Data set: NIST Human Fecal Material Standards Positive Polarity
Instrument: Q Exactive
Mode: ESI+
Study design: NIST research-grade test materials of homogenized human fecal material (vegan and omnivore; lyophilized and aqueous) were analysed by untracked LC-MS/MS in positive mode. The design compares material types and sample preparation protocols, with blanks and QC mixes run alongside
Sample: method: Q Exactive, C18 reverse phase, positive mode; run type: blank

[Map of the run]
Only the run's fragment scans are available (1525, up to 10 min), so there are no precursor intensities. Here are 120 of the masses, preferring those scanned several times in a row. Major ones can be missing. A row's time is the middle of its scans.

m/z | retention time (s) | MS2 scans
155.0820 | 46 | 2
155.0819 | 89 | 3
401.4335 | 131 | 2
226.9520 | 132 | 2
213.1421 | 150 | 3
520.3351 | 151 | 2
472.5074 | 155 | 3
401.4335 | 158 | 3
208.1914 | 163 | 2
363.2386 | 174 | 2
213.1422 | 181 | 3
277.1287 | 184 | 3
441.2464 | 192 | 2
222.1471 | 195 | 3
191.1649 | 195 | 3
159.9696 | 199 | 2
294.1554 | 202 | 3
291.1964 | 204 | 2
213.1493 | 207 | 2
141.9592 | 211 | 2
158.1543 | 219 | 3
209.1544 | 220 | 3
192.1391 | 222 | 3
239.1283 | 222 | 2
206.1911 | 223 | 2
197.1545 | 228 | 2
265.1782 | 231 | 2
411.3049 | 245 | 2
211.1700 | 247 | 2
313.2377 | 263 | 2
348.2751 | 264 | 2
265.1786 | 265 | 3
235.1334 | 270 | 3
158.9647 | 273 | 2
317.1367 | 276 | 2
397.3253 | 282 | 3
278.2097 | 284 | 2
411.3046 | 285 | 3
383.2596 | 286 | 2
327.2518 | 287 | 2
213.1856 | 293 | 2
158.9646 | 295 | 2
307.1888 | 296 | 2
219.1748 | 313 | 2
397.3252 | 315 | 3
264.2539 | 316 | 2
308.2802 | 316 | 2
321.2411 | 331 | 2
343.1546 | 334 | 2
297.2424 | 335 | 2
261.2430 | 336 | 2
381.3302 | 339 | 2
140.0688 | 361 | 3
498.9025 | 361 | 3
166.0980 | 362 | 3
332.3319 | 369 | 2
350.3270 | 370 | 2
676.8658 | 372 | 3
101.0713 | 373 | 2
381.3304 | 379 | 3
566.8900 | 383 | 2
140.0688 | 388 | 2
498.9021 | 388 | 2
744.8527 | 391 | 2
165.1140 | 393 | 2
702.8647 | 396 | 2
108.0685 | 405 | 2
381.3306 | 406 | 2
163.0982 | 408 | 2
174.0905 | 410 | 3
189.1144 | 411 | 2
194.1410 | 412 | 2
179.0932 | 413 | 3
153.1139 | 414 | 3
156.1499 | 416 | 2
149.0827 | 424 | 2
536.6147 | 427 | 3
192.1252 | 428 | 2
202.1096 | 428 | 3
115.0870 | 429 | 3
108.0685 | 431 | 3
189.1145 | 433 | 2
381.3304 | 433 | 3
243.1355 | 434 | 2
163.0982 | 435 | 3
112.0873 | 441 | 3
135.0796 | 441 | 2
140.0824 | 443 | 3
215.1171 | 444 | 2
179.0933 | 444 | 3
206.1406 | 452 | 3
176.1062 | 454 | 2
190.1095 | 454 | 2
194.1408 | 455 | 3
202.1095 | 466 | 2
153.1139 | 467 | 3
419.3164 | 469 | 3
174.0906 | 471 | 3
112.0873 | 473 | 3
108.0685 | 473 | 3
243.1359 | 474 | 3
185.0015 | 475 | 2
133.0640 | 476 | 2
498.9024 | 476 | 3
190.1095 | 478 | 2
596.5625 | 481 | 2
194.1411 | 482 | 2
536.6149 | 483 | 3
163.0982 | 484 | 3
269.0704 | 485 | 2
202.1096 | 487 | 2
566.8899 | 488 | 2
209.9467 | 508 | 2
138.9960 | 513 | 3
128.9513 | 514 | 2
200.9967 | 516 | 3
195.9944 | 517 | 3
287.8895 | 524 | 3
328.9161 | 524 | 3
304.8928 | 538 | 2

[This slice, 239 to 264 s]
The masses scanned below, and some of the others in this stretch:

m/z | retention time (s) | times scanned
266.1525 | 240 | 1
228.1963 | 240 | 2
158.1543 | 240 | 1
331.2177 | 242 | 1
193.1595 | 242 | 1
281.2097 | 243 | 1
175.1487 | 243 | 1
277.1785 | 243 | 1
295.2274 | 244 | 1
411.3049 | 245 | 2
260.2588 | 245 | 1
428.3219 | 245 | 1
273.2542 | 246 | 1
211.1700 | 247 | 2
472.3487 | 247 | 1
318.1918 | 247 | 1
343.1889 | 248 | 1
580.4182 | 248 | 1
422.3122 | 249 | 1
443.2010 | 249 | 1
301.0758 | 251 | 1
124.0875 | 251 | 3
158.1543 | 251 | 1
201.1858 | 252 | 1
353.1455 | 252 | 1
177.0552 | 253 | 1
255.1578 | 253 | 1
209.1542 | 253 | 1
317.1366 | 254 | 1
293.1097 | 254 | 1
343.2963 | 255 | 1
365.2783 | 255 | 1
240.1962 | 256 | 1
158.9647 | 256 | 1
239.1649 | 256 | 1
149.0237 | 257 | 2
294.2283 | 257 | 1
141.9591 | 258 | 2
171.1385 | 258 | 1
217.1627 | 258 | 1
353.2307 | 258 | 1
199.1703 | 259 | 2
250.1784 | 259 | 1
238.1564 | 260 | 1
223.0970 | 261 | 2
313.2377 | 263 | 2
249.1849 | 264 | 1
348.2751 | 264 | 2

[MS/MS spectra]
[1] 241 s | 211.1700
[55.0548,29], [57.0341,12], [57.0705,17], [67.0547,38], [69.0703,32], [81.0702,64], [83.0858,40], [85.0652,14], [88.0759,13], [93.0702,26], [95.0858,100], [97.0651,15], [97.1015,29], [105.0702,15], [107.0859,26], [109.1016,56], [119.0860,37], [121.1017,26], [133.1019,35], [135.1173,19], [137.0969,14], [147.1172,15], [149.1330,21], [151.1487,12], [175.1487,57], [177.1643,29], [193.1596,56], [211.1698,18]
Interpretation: The ion is C13H23O2+.
Peak assignments:
  m/z 211.1698 precursor
  m/z 193.1596 C13H21O+ (loss of H2O)
  m/z 175.1487 C13H19+ (loss of 2 H2O)
  m/z 151.1487 C11H19+ (loss of C2H4O2)
  m/z 149.1330 C11H17+ (loss of C2H6O2)
  m/z 147.1172 C11H15+
  m/z 137.0969 C9H13O+ (loss of C4H10O)
  m/z 135.1173 C10H15+ (loss of C3H8O2)
  m/z 133.1019 C10H13+
  m/z 121.1017 C9H13+ (loss of C4H10O2)
  m/z 109.1016 C8H13+
  m/z 107.0859 C8H11+
  m/z 105.0702 C8H9+
  m/z 97.1015 C7H13+
  m/z 97.0651 C6H9O+
  m/z 95.0858 C7H11+
  m/z 93.0702 C7H9+
  m/z 85.0652 C5H9O+
  m/z 83.0858 C6H11+
  m/z 81.0702 C6H9+
  m/z 69.0703 C5H9+
  m/z 67.0547 C5H7+
  m/z 57.0705 C4H9+
  m/z 57.0341 C3H5O+
  m/z 55.0548 C4H7+

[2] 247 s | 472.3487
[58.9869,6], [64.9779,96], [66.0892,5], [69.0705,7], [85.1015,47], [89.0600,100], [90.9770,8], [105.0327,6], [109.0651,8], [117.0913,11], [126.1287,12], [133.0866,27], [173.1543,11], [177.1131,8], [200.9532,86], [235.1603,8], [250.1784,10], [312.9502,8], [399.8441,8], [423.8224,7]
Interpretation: Best ion formula, uncertain: C22H50NO9+. The call may need more than this one scan.
Candidates for C22H46O9 [M+NH4]+, with the chance of each:
  CCCCCCOCCOCCOCCOCCOCCOCCOCCOCCO 0.08
  CCC(C)CCOCCOCCOCCOCCOCCOCCOCCOCCO 0.04
  not listed 0.88
Peak assignments:
  m/z 177.1131 C8H17O4+
  m/z 173.1543 C10H21O2+
  m/z 133.0866 C6H13O3+
  m/z 117.0913 C6H13O2+
  m/z 109.0651 C7H9O+
  m/z 89.0600 C4H9O2+
  m/z 85.1015 C6H13+
  m/z 69.0705 C5H9+

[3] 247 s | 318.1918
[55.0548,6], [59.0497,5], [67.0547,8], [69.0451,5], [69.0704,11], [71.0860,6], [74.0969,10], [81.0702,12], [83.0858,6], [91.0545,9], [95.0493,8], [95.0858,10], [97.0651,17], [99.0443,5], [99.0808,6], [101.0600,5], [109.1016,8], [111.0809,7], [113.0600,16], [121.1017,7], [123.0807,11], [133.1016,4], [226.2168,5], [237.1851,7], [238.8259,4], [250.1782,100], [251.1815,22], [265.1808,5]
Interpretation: Best ion formula, uncertain: C15H28NO6+.
Peak assignments:
  m/z 133.1016 C10H13+
  m/z 123.0807 C8H11O+
  m/z 121.1017 C9H13+
  m/z 113.0600 C6H9O2+
  m/z 111.0809 C7H11O+
  m/z 109.1016 C8H13+
  m/z 101.0600 C5H9O2+
  m/z 99.0808 C6H11O+
  m/z 99.0443 C5H7O2+
  m/z 97.0651 C6H9O+
  m/z 95.0858 C7H11+
  m/z 95.0493 C6H7O+
  m/z 91.0545 C7H7+
  m/z 83.0858 C6H11+
  m/z 81.0702 C6H9+
  m/z 74.0969 C4H12N+
  m/z 71.0860 C5H11+
  m/z 69.0704 C5H9+
  m/z 67.0547 C5H7+
  m/z 59.0497 C3H7O+
  m/z 55.0548 C4H7+

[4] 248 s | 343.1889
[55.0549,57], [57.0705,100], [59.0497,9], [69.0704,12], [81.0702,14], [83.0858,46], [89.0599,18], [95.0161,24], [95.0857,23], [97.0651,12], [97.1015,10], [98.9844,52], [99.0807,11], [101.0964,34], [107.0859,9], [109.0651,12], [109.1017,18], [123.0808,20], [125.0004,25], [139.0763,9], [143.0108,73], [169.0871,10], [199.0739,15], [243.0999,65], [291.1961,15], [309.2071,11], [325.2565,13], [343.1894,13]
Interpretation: C14H32O7P+; most likely C14H31O7P as [M+H]+. No structure assigned. Class: Organic phosphoric acids and derivatives.
Peak assignments:
  m/z 343.1894 precursor
  m/z 243.0999 C8H20O6P+
  m/z 199.0739 C6H16O5P+
  m/z 169.0871 C9H13O3+
  m/z 143.0108 C2H8O5P+
  m/z 139.0763 C8H11O2+
  m/z 125.0004 C2H6O4P+
  m/z 123.0808 C8H11O+
  m/z 109.1017 C8H13+
  m/z 109.0651 C7H9O+
  m/z 107.0859 C8H11+
  m/z 101.0964 C6H13O+
  m/z 99.0807 C6H11O+
  m/z 98.9844 H4O4P+
  m/z 97.1015 C7H13+
  m/z 97.0651 C6H9O+
  m/z 95.0857 C7H11+
  m/z 89.0599 C4H9O2+
  m/z 83.0858 C6H11+
  m/z 81.0702 C6H9+
  m/z 69.0704 C5H9+
  m/z 59.0497 C3H7O+
  m/z 57.0705 C4H9+
  m/z 55.0549 C4H7+

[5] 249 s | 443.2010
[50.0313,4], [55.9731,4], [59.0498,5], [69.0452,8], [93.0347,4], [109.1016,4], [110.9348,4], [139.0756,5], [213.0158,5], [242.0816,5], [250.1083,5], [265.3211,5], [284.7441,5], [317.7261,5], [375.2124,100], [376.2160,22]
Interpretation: Formula candidates: C24H31N2O4S+ 0.64. Top candidate: [M+H]+ of C24H30N2O4S. If C24H31N2O4S+: fragment formulas: 250.1083 C13H16NO4+, 242.0816 C14H12NO3+, 139.0756 C8H11O2+, 109.1016 C8H13+, 69.0452 C3H5N2+, 59.0498 C3H7O+. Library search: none.

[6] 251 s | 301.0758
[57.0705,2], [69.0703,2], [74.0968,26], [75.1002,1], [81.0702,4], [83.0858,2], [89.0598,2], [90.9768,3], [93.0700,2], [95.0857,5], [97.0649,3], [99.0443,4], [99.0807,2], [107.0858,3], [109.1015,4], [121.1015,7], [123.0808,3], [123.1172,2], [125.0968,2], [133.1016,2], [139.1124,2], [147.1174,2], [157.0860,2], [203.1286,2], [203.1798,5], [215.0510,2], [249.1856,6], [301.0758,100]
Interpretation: Best ion formula, uncertain: C18H15NaOP+. This ion alone may not settle the call.

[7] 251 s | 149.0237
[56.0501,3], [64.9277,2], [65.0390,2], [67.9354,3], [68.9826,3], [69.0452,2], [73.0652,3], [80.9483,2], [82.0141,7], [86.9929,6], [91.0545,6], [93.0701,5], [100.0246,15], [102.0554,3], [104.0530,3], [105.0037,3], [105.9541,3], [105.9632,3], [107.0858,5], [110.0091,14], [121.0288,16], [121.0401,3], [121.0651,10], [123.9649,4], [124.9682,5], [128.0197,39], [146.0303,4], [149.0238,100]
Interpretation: The ion is C8H5O3+. A better scan would help confirm this.

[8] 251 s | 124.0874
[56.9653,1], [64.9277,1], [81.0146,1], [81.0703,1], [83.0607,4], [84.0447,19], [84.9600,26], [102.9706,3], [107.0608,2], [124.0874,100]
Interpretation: Best ion formula, uncertain: C6H10N3+. The call may need more than this one scan.

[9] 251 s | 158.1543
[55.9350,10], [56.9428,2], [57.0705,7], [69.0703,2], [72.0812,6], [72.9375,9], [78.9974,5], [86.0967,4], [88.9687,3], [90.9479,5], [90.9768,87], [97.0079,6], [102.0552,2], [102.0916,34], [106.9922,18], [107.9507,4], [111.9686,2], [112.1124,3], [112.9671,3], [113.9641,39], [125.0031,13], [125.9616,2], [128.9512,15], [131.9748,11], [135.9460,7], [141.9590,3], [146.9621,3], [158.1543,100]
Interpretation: C9H20NO+; most likely C9H19NO as [M+H]+. No structure assigned. Some main peaks are unassigned, so the spectrum may be mixed.

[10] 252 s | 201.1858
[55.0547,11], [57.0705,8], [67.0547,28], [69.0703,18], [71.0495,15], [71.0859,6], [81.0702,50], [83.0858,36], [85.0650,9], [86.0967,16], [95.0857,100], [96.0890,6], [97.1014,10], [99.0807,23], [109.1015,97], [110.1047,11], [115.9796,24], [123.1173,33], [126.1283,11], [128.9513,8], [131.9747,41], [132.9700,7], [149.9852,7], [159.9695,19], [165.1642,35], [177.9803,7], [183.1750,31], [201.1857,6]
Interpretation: Losses from the precursor: H2O to 183.1750, 2 H2O to 165.1642. Fragments with one fitting formula: 126.1283 C8H16N+, 99.0807 C6H11O+, 97.1014 C7H13+, 85.0650 C5H9O+, 83.0858 C6H11+, 71.0859 C5H11+, 71.0495 C4H7O+, 69.0703 C5H9+, 57.0705 C4H9+, 55.0547 C4H7+. Formula: undetermined. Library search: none.

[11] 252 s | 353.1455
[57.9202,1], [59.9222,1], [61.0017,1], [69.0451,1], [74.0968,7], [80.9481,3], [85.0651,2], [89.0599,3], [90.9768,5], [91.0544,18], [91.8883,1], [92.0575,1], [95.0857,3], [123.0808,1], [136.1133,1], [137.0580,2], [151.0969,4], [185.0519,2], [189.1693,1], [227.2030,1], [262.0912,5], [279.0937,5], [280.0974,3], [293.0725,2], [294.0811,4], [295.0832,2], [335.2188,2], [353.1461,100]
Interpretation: [M]+ of C25H22P, probably Benzyltriphenylphosphonium, c1ccc(C[P+](c2ccccc2)(c2ccccc2)c2ccccc2)cc1.

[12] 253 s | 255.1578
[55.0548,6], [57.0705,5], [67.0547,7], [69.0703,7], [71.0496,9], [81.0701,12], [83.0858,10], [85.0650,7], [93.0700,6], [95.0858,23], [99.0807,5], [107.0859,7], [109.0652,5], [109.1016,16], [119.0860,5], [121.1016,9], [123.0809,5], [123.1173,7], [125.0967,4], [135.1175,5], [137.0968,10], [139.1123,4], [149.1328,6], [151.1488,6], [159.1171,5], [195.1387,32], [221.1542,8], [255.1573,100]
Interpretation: Fragments with one fitting formula: 151.1488 C11H19+, 149.1328 C11H17+, 139.1123 C9H15O+, 137.0968 C9H13O+, 135.1175 C10H15+, 125.0967 C8H13O+, 123.1173 C9H15+, 123.0809 C8H11O+, 121.1016 C9H13+, 119.0860 C9H11+, 109.1016 C8H13+, 109.0652 C7H9O+, 107.0859 C8H11+, 99.0807 C6H11O+, 95.0858 C7H11+, 93.0700 C7H9+, 85.0650 C5H9O+, 83.0858 C6H11+, 81.0701 C6H9+, 71.0496 C4H7O+, 69.0703 C5H9+, 67.0547 C5H7+, 57.0705 C4H9+, 55.0548 C4H7+. Formula candidates: C12H24NaO4+ 0.16. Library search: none.

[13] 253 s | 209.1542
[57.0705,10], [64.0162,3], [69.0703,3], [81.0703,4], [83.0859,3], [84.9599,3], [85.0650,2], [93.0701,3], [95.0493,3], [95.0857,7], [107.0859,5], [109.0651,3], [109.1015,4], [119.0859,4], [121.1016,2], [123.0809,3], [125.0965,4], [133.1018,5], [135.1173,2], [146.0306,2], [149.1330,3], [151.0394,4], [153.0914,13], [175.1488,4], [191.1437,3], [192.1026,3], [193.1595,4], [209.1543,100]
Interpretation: Level 4: C13H21O2+.
Peak assignments:
  m/z 209.1543 precursor
  m/z 191.1437 C13H19O+ (loss of H2O)
  m/z 153.0914 C9H13O2+ (loss of C4H8)
  m/z 149.1330 C11H17+ (loss of C2H4O2)
  m/z 135.1173 C10H15+ (loss of C3H6O2)
  m/z 133.1018 C10H13+ (loss of C3H8O2)
  m/z 125.0965 C8H13O+ (loss of C5H8O)
  m/z 123.0809 C8H11O+ (loss of C5H10O)
  m/z 121.1016 C9H13+ (loss of C4H8O2)
  m/z 119.0859 C9H11+ (loss of C4H10O2)
  m/z 109.1015 C8H13+
  m/z 109.0651 C7H9O+
  m/z 107.0859 C8H11+
  m/z 95.0857 C7H11+
  m/z 95.0493 C6H7O+
  m/z 93.0701 C7H9+
  m/z 85.0650 C5H9O+
  m/z 83.0859 C6H11+
  m/z 81.0703 C6H9+
  m/z 69.0703 C5H9+
  m/z 57.0705 C4H9+

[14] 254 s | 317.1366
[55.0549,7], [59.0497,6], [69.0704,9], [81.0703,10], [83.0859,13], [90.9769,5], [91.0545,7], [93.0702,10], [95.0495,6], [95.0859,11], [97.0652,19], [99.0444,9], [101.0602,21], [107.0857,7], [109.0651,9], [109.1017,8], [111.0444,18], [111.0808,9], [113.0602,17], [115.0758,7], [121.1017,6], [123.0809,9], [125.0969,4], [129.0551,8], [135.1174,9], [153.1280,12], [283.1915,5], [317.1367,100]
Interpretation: Best ion formula, uncertain: C16H22NaO5+.
Peak assignments:
  m/z 317.1367 precursor
  m/z 153.1280 C10H17O+
  m/z 135.1174 C10H15+
  m/z 129.0551 C6H9O3+
  m/z 125.0969 C8H13O+
  m/z 123.0809 C8H11O+
  m/z 121.1017 C9H13+
  m/z 115.0758 C6H11O2+
  m/z 113.0602 C6H9O2+
  m/z 111.0808 C7H11O+
  m/z 111.0444 C6H7O2+
  m/z 109.1017 C8H13+
  m/z 109.0651 C7H9O+
  m/z 107.0857 C8H11+
  m/z 101.0602 C5H9O2+
  m/z 99.0444 C5H7O2+
  m/z 97.0652 C6H9O+
  m/z 95.0859 C7H11+
  m/z 95.0495 C6H7O+
  m/z 93.0702 C7H9+
  m/z 91.0545 C7H7+
  m/z 83.0859 C6H11+
  m/z 81.0703 C6H9+
  m/z 69.0704 C5H9+
  m/z 59.0497 C3H7O+
  m/z 55.0549 C4H7+

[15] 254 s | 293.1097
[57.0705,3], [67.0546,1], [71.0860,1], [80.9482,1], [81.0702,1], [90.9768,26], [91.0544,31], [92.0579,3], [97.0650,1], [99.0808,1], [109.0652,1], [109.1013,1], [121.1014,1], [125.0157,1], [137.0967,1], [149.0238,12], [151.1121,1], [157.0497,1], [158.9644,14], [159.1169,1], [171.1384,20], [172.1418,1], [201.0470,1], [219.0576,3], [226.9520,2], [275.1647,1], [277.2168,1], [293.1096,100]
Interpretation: The ion is C19H18OP+.

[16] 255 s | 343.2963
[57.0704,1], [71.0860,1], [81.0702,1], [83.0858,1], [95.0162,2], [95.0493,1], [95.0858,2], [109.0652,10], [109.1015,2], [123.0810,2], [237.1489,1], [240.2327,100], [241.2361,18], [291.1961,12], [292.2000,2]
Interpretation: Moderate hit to Lauramidopropyl betaine, CCCCCCCCCCCC(=O)NCCC[N+](C)(C)CC(=O)O; C19H39N2O3 as [M]+. The formula is firmer than the structure. The spectrum does not place double bonds or branches. (Organic acids and derivatives / Carboxylic acids and derivatives).
Peak assignments:
  m/z 240.2327 C15H30NO+
  m/z 109.1015 C8H13+
  m/z 95.0858 C7H11+
  m/z 71.0860 C5H11+
  m/z 57.0704 C4H9+

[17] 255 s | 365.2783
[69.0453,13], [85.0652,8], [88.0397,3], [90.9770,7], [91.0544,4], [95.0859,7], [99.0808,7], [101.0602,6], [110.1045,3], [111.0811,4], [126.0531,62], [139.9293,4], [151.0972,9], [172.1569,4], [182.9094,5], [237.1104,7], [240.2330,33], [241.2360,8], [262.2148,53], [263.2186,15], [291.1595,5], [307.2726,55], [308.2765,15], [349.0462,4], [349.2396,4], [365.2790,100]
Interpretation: [M+Na]+ of C19H38N2O3; probably Lauramidopropyl betaine, CCCCCCCCCCCC(=O)NCCC[N+](C)(C)CC(=O)[O-] or a near isomer.
Peak assignments:
  m/z 365.2790 precursor
  m/z 307.2726 C17H36N2NaO+ (loss of C2H2O2)
  m/z 262.2148 C15H29NNaO+
  m/z 240.2330 C15H30NO+
  m/z 126.0531 C4H9NNaO2+
  m/z 111.0811 C7H11O+
  m/z 101.0602 C5H9O2+
  m/z 99.0808 C6H11O+
  m/z 95.0859 C7H11+
  m/z 91.0544 C7H7+
  m/z 88.0397 C3H6NO2+
  m/z 85.0652 C5H9O+
  m/z 69.0453 C3H5N2+

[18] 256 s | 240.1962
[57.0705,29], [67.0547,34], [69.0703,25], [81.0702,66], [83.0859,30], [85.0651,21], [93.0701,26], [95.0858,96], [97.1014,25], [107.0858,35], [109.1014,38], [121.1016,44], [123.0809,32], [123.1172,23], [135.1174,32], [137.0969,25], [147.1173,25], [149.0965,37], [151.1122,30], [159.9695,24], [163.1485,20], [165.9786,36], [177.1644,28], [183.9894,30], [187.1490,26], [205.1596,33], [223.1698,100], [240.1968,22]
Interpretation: The ion is C14H26NO2+.
Peak assignments:
  m/z 240.1968 precursor
  m/z 223.1698 C14H23O2+ (loss of NH3)
  m/z 205.1596 C14H21O+ (loss of H2O + NH3)
  m/z 187.1490 C14H19+ (loss of 2 H2O + NH3)
  m/z 177.1644 C13H21+ (loss of CH5NO2)
  m/z 163.1485 C12H19+ (loss of C2H7NO2)
  m/z 151.1122 C10H15O+ (loss of C4H11NO)
  m/z 147.1173 C11H15+
  m/z 137.0969 C9H13O+
  m/z 135.1174 C10H15+
  m/z 123.1172 C9H15+
  m/z 123.0809 C8H11O+
  m/z 121.1016 C9H13+
  m/z 109.1014 C8H13+
  m/z 107.0858 C8H11+
  m/z 97.1014 C7H13+
  m/z 95.0858 C7H11+
  m/z 93.0701 C7H9+
  m/z 85.0651 C5H9O+
  m/z 83.0859 C6H11+
  m/z 81.0702 C6H9+
  m/z 69.0703 C5H9+
  m/z 67.0547 C5H7+
  m/z 57.0705 C4H9+

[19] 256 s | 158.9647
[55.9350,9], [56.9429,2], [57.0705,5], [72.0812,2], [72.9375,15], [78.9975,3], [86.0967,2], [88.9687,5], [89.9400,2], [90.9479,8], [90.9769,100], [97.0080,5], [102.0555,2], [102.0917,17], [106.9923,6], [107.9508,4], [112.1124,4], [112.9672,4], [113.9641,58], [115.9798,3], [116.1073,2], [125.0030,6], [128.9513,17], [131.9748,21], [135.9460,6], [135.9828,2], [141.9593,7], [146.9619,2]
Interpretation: Reads as salt cluster ion. A better scan would help confirm this.

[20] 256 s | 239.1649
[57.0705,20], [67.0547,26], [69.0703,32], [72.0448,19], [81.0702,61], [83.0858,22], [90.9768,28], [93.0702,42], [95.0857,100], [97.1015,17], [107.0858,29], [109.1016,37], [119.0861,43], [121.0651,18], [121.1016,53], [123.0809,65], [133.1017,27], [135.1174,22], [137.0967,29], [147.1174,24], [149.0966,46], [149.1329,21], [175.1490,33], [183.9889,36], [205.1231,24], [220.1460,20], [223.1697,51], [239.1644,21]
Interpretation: The ion is C14H23O3+.
Peak assignments:
  m/z 239.1644 precursor
  m/z 220.1460 C14H20O2+•
  m/z 205.1231 C13H17O2+
  m/z 175.1490 C13H19+ (loss of CH2O2 + H2O)
  m/z 149.1329 C11H17+ (loss of C3H6O3)
  m/z 149.0966 C10H13O+ (loss of C4H10O2)
  m/z 147.1174 C11H15+ (loss of C3H8O3)
  m/z 137.0967 C9H13O+
  m/z 135.1174 C10H15+
  m/z 133.1017 C10H13+
  m/z 123.0809 C8H11O+
  m/z 121.1016 C9H13+
  m/z 121.0651 C8H9O+
  m/z 119.0861 C9H11+
  m/z 109.1016 C8H13+
  m/z 107.0858 C8H11+
  m/z 97.1015 C7H13+
  m/z 95.0857 C7H11+
  m/z 93.0702 C7H9+
  m/z 83.0858 C6H11+
  m/z 81.0702 C6H9+
  m/z 69.0703 C5H9+
  m/z 67.0547 C5H7+
  m/z 57.0705 C4H9+

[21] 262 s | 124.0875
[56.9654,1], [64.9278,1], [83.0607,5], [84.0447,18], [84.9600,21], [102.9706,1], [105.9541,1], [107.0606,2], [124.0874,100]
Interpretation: Best ion formula, uncertain: C6H10N3+. The call may need more than this one scan.

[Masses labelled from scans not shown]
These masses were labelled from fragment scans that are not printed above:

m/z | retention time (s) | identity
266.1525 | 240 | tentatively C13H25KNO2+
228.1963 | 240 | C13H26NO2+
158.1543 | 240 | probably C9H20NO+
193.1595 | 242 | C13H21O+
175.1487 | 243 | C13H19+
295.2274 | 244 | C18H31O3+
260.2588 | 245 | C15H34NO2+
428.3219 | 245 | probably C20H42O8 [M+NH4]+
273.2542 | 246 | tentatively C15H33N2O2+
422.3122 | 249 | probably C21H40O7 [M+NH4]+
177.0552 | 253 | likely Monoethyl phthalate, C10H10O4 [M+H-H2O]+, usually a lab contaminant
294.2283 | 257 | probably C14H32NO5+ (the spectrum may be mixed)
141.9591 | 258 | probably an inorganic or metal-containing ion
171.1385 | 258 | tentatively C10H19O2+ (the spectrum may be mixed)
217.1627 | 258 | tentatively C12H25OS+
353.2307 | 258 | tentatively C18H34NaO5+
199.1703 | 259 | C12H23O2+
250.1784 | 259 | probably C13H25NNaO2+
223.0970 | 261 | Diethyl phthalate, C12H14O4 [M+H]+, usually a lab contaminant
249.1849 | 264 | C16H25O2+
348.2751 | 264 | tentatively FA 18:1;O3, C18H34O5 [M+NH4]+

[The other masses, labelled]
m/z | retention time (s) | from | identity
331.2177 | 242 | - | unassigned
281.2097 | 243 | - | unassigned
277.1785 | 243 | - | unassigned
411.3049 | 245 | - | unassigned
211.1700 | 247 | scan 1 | C13H23O2+
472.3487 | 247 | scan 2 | tentatively C22H50NO9+
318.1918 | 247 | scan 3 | tentatively C15H28NO6+
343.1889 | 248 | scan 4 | probably C14H31O7P [M+H]+
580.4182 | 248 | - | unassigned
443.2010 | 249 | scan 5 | unassigned
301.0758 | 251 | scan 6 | tentatively C18H15NaOP+
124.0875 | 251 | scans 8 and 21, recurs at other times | tentatively C6H10N3+ (perhaps background, or a peak's tail)
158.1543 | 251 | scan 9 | probably C9H19NO [M+H]+ (the spectrum may be mixed)
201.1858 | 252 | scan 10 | unassigned
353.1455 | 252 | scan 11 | likely Benzyltriphenylphosphonium, C25H22P [M]+, usually a lab contaminant
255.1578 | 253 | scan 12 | unassigned
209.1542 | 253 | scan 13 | C13H21O2+
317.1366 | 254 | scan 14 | tentatively C16H22NaO5+
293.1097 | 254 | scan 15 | probably C19H18OP+
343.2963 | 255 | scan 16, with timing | tentatively Lauramidopropyl betaine or an isomer, C19H39N2O3 [M]+, usually a lab contaminant, though it may just be [M+H]+ of the molecule that gives 365.2783 (likely Lauramidopropyl betaine or an isomer), usually a lab contaminant
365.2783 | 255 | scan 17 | likely Lauramidopropyl betaine or an isomer, C19H38N2O3 [M+Na]+, usually a lab contaminant
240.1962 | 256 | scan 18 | C14H26NO2+
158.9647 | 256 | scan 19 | probably a salt cluster ion
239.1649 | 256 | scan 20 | C14H23O3+
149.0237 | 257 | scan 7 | probably C8H5O3+
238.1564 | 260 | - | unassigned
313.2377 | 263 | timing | probably [M+H-H2O]+ of the molecule that gives 348.2751 (tentatively FA 18:1;O3)

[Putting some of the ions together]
- At 264 s, 2 masses probably come from one molecule, tentatively FA 18:1;O3 (C18H34O5): 348.2751 [M+NH4]+ and 313.2377 [M+H-H2O]+.